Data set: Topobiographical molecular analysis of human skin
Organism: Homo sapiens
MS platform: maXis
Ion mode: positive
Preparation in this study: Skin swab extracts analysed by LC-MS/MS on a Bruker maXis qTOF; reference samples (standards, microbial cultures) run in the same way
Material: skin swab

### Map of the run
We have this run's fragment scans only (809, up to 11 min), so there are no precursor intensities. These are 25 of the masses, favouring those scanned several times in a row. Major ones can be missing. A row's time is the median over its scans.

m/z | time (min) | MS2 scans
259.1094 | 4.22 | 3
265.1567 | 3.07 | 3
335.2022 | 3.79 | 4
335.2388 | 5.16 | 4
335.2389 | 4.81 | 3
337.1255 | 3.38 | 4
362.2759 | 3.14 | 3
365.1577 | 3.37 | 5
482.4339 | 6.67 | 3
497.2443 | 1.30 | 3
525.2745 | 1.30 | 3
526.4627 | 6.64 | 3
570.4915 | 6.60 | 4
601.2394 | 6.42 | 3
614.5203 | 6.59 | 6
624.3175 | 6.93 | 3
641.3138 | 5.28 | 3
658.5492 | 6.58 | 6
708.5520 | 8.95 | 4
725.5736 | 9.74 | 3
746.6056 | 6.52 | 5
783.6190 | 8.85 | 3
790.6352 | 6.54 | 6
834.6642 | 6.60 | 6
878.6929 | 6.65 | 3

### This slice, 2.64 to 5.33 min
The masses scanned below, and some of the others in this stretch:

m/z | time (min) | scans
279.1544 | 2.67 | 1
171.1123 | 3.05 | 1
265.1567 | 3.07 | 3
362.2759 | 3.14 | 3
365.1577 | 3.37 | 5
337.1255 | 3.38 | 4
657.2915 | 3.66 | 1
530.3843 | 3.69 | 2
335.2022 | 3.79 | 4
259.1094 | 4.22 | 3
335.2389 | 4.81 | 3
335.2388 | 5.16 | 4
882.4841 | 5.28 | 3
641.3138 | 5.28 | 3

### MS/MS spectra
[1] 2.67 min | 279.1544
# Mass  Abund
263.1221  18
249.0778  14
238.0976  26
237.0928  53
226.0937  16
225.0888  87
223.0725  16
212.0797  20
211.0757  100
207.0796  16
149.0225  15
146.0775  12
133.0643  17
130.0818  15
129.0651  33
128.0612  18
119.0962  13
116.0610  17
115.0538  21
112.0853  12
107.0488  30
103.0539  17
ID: Best ion formula, uncertain: C11H23N2O6+. The call may need more than this one scan.

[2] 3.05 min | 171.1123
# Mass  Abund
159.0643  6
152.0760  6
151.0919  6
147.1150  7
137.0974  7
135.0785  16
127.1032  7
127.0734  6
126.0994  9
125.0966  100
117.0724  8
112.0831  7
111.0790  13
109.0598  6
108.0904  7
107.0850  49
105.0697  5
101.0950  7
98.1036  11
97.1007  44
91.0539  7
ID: Best ion formula, uncertain: C8H15N2O2+.

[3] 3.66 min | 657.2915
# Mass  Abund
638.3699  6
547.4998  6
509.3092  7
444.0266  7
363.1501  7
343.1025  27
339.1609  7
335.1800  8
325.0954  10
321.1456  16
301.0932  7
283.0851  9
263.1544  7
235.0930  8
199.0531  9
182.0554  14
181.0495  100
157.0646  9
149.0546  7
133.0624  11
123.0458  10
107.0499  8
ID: Best ion formula, uncertain: C35H45O12+.
Peak formulas, by exact mass: 107.0499: C7H7O+; 133.0624: C9H9O+; 157.0646: C11H9O+; 181.0495: C9H9O4+; 235.0930: C13H15O4+; 301.0932: C13H17O8+; 321.1456: C21H21O3+; 343.1025: C15H19O9+; 363.1501: C12H27O12+

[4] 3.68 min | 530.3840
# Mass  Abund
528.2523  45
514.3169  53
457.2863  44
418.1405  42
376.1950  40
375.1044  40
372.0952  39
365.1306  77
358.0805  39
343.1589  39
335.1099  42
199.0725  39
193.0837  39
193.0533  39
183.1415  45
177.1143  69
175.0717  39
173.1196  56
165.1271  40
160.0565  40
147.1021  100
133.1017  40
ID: Best ion formula, uncertain: C32H52NO5+.

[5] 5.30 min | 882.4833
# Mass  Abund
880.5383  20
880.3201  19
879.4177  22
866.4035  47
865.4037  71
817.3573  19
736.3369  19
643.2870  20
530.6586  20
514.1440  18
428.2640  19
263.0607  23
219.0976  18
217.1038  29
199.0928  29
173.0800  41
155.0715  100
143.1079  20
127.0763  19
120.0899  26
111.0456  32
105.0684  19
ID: Best ion formula, uncertain: C45H72NO16+.

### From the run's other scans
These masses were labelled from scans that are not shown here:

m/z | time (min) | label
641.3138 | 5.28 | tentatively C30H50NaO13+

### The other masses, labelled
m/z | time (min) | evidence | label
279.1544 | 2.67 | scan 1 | tentatively C11H23N2O6+
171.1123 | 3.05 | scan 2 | tentatively C8H15N2O2+
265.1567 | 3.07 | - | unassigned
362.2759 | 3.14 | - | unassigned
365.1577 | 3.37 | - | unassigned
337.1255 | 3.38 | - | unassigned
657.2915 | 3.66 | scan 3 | tentatively C35H45O12+
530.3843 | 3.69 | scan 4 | tentatively C32H52NO5+, in a PEG-type series, so probably a contaminant
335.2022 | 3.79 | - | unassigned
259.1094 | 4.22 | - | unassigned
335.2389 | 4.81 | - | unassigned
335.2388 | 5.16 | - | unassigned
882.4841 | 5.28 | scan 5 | tentatively C45H72NO16+